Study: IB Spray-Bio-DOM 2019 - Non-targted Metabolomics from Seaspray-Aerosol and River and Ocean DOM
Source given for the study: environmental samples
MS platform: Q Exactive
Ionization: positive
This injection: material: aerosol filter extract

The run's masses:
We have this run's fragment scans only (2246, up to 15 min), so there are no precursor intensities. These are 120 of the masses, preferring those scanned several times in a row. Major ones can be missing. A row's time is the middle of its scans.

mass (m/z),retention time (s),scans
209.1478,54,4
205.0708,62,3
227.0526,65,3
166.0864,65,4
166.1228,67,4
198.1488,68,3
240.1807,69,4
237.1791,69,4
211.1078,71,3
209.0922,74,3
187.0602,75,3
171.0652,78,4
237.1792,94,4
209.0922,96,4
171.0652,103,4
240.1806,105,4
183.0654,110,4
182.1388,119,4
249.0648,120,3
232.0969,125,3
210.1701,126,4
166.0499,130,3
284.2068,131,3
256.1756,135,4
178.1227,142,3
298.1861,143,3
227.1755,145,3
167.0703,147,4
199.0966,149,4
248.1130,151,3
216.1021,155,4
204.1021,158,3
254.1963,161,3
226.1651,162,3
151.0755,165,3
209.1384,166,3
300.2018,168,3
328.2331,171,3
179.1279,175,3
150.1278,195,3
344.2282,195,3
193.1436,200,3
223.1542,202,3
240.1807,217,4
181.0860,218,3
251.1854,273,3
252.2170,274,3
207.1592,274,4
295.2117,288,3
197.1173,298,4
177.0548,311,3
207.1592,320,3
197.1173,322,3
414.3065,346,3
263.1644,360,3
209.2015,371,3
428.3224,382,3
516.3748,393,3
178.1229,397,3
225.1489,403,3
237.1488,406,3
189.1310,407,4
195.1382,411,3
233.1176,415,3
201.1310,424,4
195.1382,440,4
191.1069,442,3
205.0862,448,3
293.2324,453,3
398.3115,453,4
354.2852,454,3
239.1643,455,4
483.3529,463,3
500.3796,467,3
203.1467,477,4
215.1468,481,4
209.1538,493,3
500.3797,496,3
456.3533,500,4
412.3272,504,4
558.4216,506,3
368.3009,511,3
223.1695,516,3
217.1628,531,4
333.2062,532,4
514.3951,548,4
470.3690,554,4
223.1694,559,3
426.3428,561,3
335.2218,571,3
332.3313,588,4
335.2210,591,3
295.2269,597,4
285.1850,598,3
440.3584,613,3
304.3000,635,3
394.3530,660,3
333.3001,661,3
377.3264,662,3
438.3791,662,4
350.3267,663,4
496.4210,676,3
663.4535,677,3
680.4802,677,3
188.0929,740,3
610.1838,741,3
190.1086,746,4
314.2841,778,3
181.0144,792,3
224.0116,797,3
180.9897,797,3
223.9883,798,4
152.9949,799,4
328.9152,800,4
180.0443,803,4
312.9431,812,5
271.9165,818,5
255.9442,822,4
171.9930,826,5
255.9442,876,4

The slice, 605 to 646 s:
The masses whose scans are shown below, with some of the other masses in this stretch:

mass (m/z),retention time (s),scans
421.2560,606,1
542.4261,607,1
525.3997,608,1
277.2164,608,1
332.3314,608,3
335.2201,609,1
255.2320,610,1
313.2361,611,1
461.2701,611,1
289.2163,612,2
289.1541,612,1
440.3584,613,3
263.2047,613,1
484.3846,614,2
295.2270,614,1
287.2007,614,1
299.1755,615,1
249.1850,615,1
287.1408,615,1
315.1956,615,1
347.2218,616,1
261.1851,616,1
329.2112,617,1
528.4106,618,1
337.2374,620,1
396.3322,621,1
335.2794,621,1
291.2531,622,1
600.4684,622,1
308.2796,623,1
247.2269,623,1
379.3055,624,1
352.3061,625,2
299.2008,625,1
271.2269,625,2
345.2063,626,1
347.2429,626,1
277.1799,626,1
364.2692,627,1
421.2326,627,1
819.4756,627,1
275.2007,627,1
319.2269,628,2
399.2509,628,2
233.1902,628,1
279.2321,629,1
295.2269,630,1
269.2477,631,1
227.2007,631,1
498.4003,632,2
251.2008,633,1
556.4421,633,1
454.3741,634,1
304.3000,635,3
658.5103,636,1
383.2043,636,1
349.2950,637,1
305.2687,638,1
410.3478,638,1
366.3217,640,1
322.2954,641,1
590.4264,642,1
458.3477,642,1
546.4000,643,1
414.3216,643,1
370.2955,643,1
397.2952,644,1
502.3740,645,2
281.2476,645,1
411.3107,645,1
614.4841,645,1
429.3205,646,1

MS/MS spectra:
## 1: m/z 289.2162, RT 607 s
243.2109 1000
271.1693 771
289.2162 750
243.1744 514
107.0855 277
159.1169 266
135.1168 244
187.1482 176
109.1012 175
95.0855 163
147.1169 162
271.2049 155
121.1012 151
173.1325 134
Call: Assigned ions: 243.2109 C18H27+, 243.1744 C17H23O+, 187.1482 C14H19+, 159.1169 C12H15+, 135.1168 C10H15+, 107.0855 C8H11+. Composition C19H29O2+; not identified further.

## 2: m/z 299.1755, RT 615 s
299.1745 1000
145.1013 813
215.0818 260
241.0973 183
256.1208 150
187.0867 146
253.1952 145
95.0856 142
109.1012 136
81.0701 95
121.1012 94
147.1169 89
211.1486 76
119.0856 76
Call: Assigned ions: 241.0973 C14H13N2O2+, 215.0818 C12H11N2O2+, 187.0867 C11H11N2O+, 145.1013 C11H13+. Composition C18H23N2O2+; not identified further.

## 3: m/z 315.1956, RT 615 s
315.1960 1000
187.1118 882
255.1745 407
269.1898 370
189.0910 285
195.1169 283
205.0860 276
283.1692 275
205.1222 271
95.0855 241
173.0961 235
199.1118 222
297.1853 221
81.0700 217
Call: Peaks explained: 255.1745 C18H23O+, 187.1118 C13H15O+. Composition C20H27O3+; not identified further.

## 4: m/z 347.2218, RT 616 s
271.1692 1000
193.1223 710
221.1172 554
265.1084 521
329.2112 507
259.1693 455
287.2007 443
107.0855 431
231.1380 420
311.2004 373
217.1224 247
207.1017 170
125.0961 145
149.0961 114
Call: Peaks explained: 329.2112 C21H29O3+, 271.1692 C18H23O2+, 221.1172 C13H17O3+, 193.1223 C12H17O2+. Composition C21H31O4+; not identified further.

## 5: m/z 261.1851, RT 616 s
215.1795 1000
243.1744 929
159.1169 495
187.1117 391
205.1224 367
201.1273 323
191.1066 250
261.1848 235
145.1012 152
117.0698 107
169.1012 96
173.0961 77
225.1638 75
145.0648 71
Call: Fragments: 243.1744 C17H23O+, 215.1795 C16H23+, 159.1169 C12H15+. Composition C17H25O2+; not identified further.

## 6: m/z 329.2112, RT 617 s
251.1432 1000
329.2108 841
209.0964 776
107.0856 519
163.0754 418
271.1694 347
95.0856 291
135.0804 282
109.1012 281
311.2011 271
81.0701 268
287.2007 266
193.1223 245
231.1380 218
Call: Peaks explained: 271.1694 C18H23O2+, 251.1432 C18H19O+, 163.0754 C10H11O2+, 107.0856 C8H11+. Composition C21H29O3+; not identified further.

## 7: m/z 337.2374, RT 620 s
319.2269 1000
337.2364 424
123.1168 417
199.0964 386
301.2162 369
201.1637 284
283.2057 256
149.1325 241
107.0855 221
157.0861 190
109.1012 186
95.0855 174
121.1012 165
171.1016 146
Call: Peaks explained: 319.2269 C20H31O3+, 199.0964 C10H15O4+, 123.1168 C9H15+. Ion C20H33O4+, likely [M+H]+ of C20H32O4; structure open.

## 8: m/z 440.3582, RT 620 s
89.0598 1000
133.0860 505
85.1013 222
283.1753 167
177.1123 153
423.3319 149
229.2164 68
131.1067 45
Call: Assigned product ions: 283.1753 C12H27O7+, 133.0860 C6H13O3+, 89.0598 C4H9O2+, 85.1013 C6H13+. Ion C22H50NO7+, likely [M+NH4]+ of C22H46O7; structure open.
Candidates for C22H46O7 [M+NH4]+, with the chance of each:
CCCCCCCCCCOCCOCCOCCOCCOCCOCCO (0.45)
CC(C)CCCCCCCOCCOCCOCCOCCOCCOCCO (0.06)
something else (0.49)

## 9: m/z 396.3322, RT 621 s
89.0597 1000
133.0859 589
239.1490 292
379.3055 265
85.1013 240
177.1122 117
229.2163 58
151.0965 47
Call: Neutral losses: NH3 to 379.3055. Peaks explained: 379.3055 C20H43O6+, 239.1490 C10H23O6+, 133.0859 C6H13O3+, 89.0597 C4H9O2+. [M+NH4]+ of C20H42O6; a weak lead is 2-[2-[2-[2-(2-decoxyethoxy)ethoxy]ethoxy]ethoxy]ethanol, CCCCCCCCCCOCCOCCOCCOCCOCCO or something close to it. Class: Organooxygen compounds.

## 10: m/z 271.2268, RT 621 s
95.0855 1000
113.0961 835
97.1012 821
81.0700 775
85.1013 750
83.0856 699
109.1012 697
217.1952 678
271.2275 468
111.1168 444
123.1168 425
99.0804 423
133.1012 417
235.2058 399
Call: Assigned ions: 113.0961 C7H13O+, 97.1012 C7H13+, 95.0855 C7H11+. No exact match. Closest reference: 12-Hydroxy lauric acid, O=C(O)CCCCCCCCCCCO ([M+H]+ 217.1798), shifted by +54.0470 (+C4H6). Formula C16H30O3, [M+H]+. The link is tentative.

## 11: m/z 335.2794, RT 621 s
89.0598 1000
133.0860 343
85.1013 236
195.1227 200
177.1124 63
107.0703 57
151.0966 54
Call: Peaks explained: 195.1227 C8H19O5+, 151.0966 C6H15O4+, 107.0703 C4H11O3+. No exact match. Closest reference: Tetraethyleneglycol monobutyl ether, CCCCOCCOCCOCCOCCO ([M+H]+ 251.1853), shifted by +84.0939 (+C6H12). So [M+H]+ of C18H38O5. The scaffold is a hypothesis.

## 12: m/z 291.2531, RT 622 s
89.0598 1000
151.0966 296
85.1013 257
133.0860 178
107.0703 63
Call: Fragments: 151.0966 C6H15O4+, 107.0703 C4H11O3+, 85.1013 C6H13+. Ion C16H35O4+, likely [M+H]+ of C16H34O4; structure open.

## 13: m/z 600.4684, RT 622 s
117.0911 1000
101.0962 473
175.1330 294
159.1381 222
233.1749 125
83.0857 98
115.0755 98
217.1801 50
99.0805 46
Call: Fragment formulas: 175.1330 C9H19O3+, 117.0911 C6H13O2+, 101.0962 C6H13O+. Ion C30H66NO10+, likely [M+NH4]+ of C30H62O10; structure open. Class: Organooxygen compounds.
Candidates for C30H62O10 [M+NH4]+, with the chance of each:
CC(O)COC(C)COC(C)COC(C)COC(C)COC(C)COC(C)COC(C)COC(C)COC(C)C (in silico) (0.12)
something else (0.88)

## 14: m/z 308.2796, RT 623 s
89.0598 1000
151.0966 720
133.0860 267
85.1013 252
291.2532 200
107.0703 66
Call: Appears at about the same time as scan 12, and the two masses fit one molecule, C16H34O4, as [M+H]+ there and [M+NH4]+ here. Neutral losses: NH3 to 291.2532. Fragments: 151.0966 C6H15O4+, 85.1013 C6H13+. [M+NH4]+ of C16H34O4; a weak lead is 2-[2-(2-decoxyethoxy)ethoxy]ethanol, CCCCCCCCCCOCCOCCOCCO or something close to it. Class: Organooxygen compounds.

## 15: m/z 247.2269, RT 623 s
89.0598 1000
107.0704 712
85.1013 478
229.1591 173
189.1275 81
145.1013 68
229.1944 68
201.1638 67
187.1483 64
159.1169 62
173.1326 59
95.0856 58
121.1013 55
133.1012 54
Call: Ion C14H31O3+, likely [M+H]+ of C14H30O3; structure open.
Candidates for C14H30O3 [M+H]+, with the chance of each:
2-(2-decoxyethoxy)ethanol, CCCCCCCCCCOCCOCCO (0.37)
something else (0.63)

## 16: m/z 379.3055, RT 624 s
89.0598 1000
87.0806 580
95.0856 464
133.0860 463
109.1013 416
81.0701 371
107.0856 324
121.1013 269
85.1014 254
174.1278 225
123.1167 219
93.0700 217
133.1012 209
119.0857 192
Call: Appears at about the same time as scan 9, and together they fit one molecule, C20H42O6, as [M+NH4]+ there and [M+H]+ here. The ion is then C20H43O6+.

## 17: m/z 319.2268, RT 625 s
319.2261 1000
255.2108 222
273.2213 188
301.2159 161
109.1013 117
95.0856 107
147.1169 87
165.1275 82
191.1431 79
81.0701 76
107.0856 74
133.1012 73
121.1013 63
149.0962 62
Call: Assigned product ions: 273.2213 C19H29O+, 255.2108 C19H27+. Composition C20H31O3+; not identified further. Class: Prenol lipids.

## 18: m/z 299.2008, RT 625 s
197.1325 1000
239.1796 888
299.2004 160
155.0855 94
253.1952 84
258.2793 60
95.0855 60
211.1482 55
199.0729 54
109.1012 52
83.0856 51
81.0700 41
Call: Assigned product ions: 253.1952 C19H25+, 239.1796 C18H23+, 197.1325 C15H17+, 155.0855 C12H11+. Composition C20H27O2+; not identified further.

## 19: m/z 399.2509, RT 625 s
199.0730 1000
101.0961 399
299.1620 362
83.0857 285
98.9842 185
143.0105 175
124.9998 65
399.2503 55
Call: Assigned ions: 299.1620 C12H28O6P+, 199.0730 C6H16O5P+, 101.0961 C6H13O+. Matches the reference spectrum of Tri(butoxyethyl)phosphate. Formula C18H39O7P, ion [M+H]+, structure C(CC)COCCOP(=O)(OCCOCCCC)OCCOCCCC.

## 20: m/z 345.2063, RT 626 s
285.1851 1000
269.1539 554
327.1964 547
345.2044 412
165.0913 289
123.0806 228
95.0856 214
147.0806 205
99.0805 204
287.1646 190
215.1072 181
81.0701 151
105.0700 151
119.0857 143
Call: Peaks explained: 327.1964 C21H27O3+, 285.1851 C19H25O2+, 269.1539 C18H21O2+, 165.0913 C10H13O2+. Composition C21H29O4+; not identified further.

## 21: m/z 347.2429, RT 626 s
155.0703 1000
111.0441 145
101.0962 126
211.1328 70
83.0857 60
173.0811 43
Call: Fragment formulas: 155.0703 C8H11O3+, 111.0441 C6H7O2+, 101.0962 C6H13O+, 83.0857 C6H11+. [M+H]+ of C18H34O6; best candidate, uncertain: bis(2-butoxyethyl) hexanedioate, CCCCOCCOC(=O)CCCCC(=O)OCCOCCCC.
Candidates for C18H34O6 [M+H]+, with the chance of each:
bis(2-butoxyethyl) hexanedioate, CCCCOCCOC(=O)CCCCC(=O)OCCOCCCC (0.54)
bis(2-butan-2-yloxyethyl) hexanedioate, CCC(C)OCCOC(=O)CCCCC(=O)OCCOC(C)CC (0.04)
6-O-[2-(2-butoxyethoxy)ethyl] 1-O-butyl hexanedioate, CCCCOCCOCCOC(=O)CCCCC(=O)OCCCC (0.03)
something else (0.39)

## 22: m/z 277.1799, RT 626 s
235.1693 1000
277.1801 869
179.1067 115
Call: Composition C17H25O3+; not identified further.

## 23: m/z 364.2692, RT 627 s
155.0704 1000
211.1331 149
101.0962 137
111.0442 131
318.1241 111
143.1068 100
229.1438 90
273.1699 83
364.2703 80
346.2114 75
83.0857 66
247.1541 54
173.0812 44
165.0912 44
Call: Comes out with scan 21, and together they fit one molecule, C18H34O6, as [M+H]+ there and [M+NH4]+ here. So this ion is probably C18H38NO6+.

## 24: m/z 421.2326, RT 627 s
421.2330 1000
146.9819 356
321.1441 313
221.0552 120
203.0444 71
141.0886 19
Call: Appears at about the same time as scan 19, and together they fit one molecule, C18H39O7P, as [M+H]+ there and [M+Na]+ here. The ion is then C18H39NaO7P+.

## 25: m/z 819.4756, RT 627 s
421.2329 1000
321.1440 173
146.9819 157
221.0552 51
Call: Appears at about the same time as scan 19, and the two masses fit one molecule, C18H39O7P, as [M+H]+ there and [2M+Na]+ here. That would make the ion C36H78NaO14P2+.

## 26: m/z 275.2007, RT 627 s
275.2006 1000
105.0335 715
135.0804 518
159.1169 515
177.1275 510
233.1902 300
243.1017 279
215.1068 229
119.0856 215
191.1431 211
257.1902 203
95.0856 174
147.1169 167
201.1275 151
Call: Fragment formulas: 159.1169 C12H15+, 135.0804 C9H11O+, 105.0335 C7H5O+. Composition C18H27O2+; not identified further.

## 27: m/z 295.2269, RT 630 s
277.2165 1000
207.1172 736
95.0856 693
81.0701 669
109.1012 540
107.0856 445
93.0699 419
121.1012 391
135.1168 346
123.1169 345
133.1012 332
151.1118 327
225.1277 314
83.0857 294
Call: Composition C18H31O3+; not identified further.

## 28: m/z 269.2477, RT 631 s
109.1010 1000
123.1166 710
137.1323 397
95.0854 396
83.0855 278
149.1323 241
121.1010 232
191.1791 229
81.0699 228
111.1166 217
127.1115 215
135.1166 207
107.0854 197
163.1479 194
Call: Fragment formulas: 191.1791 C14H23+, 137.1323 C10H17+, 123.1166 C9H15+, 109.1010 C8H13+, 95.0854 C7H11+, 83.0855 C6H11+. Ion C17H33O2+, likely [M+H]+ of C17H32O2; structure open.

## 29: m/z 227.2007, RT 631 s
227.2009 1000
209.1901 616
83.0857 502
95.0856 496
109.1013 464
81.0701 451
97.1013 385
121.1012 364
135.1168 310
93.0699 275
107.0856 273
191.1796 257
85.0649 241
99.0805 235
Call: Fragment formulas: 209.1901 C14H25O+, 109.1013 C8H13+, 97.1013 C7H13+, 95.0856 C7H11+, 83.0857 C6H11+, 81.0701 C6H9+. Ion C14H27O2+, likely [M+H]+ of C14H26O2; structure open.
Candidates, with the chance of each:
delta-Tetradecalactone, CCCCCCCCCC1CCCC(=O)O1 as [M+H]+ (0.25)
gamma-Tetradecalactone, CCCCCCCCCCC1CCC(=O)O1 as [M+H]+ (0.07)
hydroxytetradecanoate, CCCCCCCCCCCC(O)CC(=O)O as [M+H-H2O]+ (0.06)
something else (0.62)

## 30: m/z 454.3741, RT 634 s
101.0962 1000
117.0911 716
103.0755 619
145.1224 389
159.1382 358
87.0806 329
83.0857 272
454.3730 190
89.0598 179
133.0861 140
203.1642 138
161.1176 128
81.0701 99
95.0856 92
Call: Peaks explained: 145.1224 C8H17O2+, 117.0911 C6H13O2+, 103.0755 C5H11O2+, 101.0962 C6H13O+. Ion C23H52NO7+, likely [M+NH4]+ of C23H48O7; structure open.

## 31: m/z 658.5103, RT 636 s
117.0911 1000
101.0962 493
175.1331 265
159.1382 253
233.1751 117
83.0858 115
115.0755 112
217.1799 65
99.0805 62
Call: Fragment formulas: 175.1331 C9H19O3+, 117.0911 C6H13O2+, 101.0962 C6H13O+. Ion C33H72NO11+, likely [M+NH4]+ of C33H68O11; structure open.
Candidates for C33H68O11 [M+NH4]+, with the chance of each:
CCCOC(C)COC(C)COC(C)COC(C)COC(C)COC(C)COC(C)COC(C)COC(C)COC(C)CO (0.16)
CC(O)COC(C)COC(C)COC(C)COC(C)COC(C)COC(C)COC(C)COC(C)COC(C)COC(C)C (in silico) (0.12)
something else (0.72)

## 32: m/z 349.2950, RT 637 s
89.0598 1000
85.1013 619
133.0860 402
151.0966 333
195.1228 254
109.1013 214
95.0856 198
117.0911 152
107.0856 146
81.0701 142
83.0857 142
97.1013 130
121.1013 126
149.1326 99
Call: Assigned ions: 195.1228 C8H19O5+, 151.0966 C6H15O4+, 85.1013 C6H13+. [M+H]+ of C19H40O5; a weak lead is 2-[2-[2-(2-undecoxyethoxy)ethoxy]ethoxy]ethanol, CCCCCCCCCCCOCCOCCOCCOCCO or something close to it. Class: Organooxygen compounds.

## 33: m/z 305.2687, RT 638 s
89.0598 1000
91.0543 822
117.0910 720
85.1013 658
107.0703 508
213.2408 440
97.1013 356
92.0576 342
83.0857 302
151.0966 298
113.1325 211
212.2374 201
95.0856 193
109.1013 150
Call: Assigned product ions: 117.0910 C6H13O2+, 107.0703 C4H11O3+, 91.0543 C7H7+, 85.1013 C6H13+. Ion C17H37O4+, likely [M+H]+ of C17H36O4; structure open.

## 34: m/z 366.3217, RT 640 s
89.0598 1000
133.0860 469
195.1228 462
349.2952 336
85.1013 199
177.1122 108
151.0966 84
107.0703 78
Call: Elutes with scan 32, and the two masses fit one molecule, C19H40O5, as [M+H]+ there and [M+NH4]+ here. The ion is then C19H44NO5+.
Candidates for C19H40O5 [M+NH4]+, with the chance of each:
2-[2-[2-(2-undecoxyethoxy)ethoxy]ethoxy]ethanol, CCCCCCCCCCCOCCOCCOCCOCCO (0.49)
something else (0.51)

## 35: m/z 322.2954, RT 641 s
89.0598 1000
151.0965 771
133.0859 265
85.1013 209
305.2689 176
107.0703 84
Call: Comes out with scan 33, and the two masses fit one molecule, C17H36O4, as [M+H]+ there and [M+NH4]+ here. Neutral losses: NH3 to 305.2689. [M+NH4]+ of C17H36O4; a weak lead is 2-[2-(2-undecoxyethoxy)ethoxy]ethanol, CCCCCCCCCCCOCCOCCOCCO or something close to it.

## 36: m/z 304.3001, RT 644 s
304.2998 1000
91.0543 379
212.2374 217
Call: Assigned ions: 212.2374 C14H30N+, 91.0543 C7H7+. Composition C21H38N+; not identified further. Class: Benzene and substituted derivatives.

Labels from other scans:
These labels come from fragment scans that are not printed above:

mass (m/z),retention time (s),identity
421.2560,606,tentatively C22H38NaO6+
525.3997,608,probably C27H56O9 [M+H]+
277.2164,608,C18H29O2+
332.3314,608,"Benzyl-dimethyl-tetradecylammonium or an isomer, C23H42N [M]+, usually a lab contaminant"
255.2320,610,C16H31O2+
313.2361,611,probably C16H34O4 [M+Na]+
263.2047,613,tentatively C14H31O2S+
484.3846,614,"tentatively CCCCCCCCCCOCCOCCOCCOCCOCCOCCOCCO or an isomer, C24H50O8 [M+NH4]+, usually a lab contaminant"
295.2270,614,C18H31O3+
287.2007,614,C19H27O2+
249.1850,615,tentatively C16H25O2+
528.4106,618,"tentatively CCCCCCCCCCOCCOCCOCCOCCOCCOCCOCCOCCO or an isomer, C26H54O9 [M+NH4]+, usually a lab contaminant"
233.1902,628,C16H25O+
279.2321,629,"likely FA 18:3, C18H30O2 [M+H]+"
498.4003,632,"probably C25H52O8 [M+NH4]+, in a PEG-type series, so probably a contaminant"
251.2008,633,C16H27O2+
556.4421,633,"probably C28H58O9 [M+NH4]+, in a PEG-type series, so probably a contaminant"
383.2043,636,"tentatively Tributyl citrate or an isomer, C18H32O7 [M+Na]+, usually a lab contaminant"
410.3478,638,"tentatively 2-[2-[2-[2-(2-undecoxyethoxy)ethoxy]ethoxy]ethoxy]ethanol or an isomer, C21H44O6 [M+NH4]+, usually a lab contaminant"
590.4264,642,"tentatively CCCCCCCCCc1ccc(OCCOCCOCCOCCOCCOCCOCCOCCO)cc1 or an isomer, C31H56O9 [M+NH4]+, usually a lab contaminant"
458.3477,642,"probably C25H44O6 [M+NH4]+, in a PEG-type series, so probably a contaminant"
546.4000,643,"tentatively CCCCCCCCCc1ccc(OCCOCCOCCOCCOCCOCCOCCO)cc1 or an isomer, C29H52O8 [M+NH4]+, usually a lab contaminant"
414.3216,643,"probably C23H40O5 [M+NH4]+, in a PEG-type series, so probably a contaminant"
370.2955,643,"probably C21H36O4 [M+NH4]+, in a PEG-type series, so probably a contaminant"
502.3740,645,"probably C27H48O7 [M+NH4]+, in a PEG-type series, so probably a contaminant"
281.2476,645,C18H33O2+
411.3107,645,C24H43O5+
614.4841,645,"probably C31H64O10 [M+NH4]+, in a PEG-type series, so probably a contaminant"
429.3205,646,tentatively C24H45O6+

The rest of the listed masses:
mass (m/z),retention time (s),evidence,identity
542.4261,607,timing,probably [M+NH4]+ of the molecule that gives 525.3997 (C27H56O9)
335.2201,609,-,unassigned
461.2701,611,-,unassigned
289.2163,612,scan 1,C19H29O2+
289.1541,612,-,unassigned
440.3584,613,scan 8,"probably C22H46O7 [M+NH4]+, in a PEG-type series, so probably a contaminant"
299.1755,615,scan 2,C18H23N2O2+
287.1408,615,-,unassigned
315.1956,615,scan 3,C20H27O3+
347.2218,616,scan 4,C21H31O4+
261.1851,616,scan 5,C17H25O2+
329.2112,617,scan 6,C21H29O3+
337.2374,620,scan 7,probably C20H32O4 [M+H]+
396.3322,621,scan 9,"tentatively 2-[2-[2-[2-(2-decoxyethoxy)ethoxy]ethoxy]ethoxy]ethanol or an isomer, C20H42O6 [M+NH4]+, usually a lab contaminant"
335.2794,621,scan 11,probably C18H38O5 [M+H]+
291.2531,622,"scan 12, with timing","probably [M+H]+ of the molecule that gives 308.2796 (tentatively 2-[2-(2-decoxyethoxy)ethoxy]ethanol or an isomer), usually a lab contaminant"
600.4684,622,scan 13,"probably C30H62O10 [M+NH4]+, in a PEG-type series, so probably a contaminant"
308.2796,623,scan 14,"tentatively 2-[2-(2-decoxyethoxy)ethoxy]ethanol or an isomer, C16H34O4 [M+NH4]+, usually a lab contaminant"
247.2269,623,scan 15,probably C14H30O3 [M+H]+
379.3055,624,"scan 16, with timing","probably [M+H]+ of the molecule that gives 396.3322 (C20H42O6), usually a lab contaminant"
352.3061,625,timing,probably [M+NH4]+ of the molecule that gives 335.2794 (C18H38O5)
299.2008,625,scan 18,C20H27O2+
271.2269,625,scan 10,probably C16H30O3 [M+H]+
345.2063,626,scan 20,C21H29O4+
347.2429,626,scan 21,"tentatively bis(2-butoxyethyl) hexanedioate, C18H34O6 [M+H]+, usually a lab contaminant"
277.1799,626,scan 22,C17H25O3+
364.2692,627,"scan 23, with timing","probably [M+NH4]+ of the molecule that gives 347.2429 (tentatively bis(2-butoxyethyl) hexanedioate), usually a lab contaminant"
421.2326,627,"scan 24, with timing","probably [M+Na]+ of the molecule that gives 399.2509 (putatively Tri(butoxyethyl)phosphate), usually a lab contaminant"
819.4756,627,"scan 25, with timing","probably [2M+Na]+ of the molecule that gives 399.2509 (putatively Tri(butoxyethyl)phosphate), usually a lab contaminant"
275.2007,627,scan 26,C18H27O2+
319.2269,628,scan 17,C20H31O3+
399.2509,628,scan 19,"putatively Tri(butoxyethyl)phosphate, C18H39O7P [M+H]+, usually a lab contaminant"
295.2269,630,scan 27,C18H31O3+
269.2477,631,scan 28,probably C17H32O2 [M+H]+
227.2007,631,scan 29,probably C14H26O2 [M+H]+
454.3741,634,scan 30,"probably C23H48O7 [M+NH4]+, in a PEG-type series, so probably a contaminant"
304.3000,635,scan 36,C21H38N+
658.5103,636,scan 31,"probably C33H68O11 [M+NH4]+, in a PEG-type series, so probably a contaminant"
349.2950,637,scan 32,"tentatively 2-[2-[2-(2-undecoxyethoxy)ethoxy]ethoxy]ethanol or an isomer, C19H40O5 [M+H]+, usually a lab contaminant"
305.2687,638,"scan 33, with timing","probably [M+H]+ of the molecule that gives 322.2954 (tentatively 2-[2-(2-undecoxyethoxy)ethoxy]ethanol or an isomer), usually a lab contaminant"
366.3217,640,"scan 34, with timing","probably [M+NH4]+ of the molecule that gives 349.2950 (C19H40O5), usually a lab contaminant"
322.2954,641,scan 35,"tentatively 2-[2-(2-undecoxyethoxy)ethoxy]ethanol or an isomer, C17H36O4 [M+NH4]+, usually a lab contaminant"
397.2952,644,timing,"probably [M+H]+ of the molecule that gives 414.3216 (C23H40O5), in a PEG-type series, so probably a contaminant"

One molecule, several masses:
- At 608 s, 2 masses probably come from one molecule, C27H56O9: 525.3997 [M+H]+ and 542.4261 [M+NH4]+.
- At 621 s, 2 masses probably come from one molecule, tentatively 2-[2-[2-[2-(2-decoxyethoxy)ethoxy]ethoxy]ethoxy]ethanol or an isomer (C20H42O6), usually a lab contaminant: 396.3322 [M+NH4]+ and 379.3055 [M+H]+.
- At 621 s, 2 masses probably come from one molecule, C18H38O5: 335.2794 [M+H]+ and 352.3061 [M+NH4]+.
- At 623 s, 2 masses probably come from one molecule, tentatively 2-[2-(2-decoxyethoxy)ethoxy]ethanol or an isomer (C16H34O4), usually a lab contaminant: 308.2796 [M+NH4]+ and 291.2531 [M+H]+.
- At 626 s, 2 masses probably come from one molecule, tentatively bis(2-butoxyethyl) hexanedioate (C18H34O6), usually a lab contaminant: 347.2429 [M+H]+ and 364.2692 [M+NH4]+.
- At 628 s, 3 masses probably come from one molecule, putatively Tri(butoxyethyl)phosphate (C18H39O7P), usually a lab contaminant: 399.2509 [M+H]+, 421.2326 [M+Na]+ and 819.4756 [2M+Na]+.
- At 637 s, 2 masses probably come from one molecule, tentatively 2-[2-[2-(2-undecoxyethoxy)ethoxy]ethoxy]ethanol or an isomer (C19H40O5), usually a lab contaminant: 349.2950 [M+H]+ and 366.3217 [M+NH4]+.
- At 641 s, 2 masses probably come from one molecule, tentatively 2-[2-(2-undecoxyethoxy)ethoxy]ethanol or an isomer (C17H36O4), usually a lab contaminant: 322.2954 [M+NH4]+ and 305.2687 [M+H]+.
- At 643 s, 2 masses probably come from one molecule, C23H40O5, in a PEG-type series, so probably a contaminant: 414.3216 [M+NH4]+ and 397.2952 [M+H]+.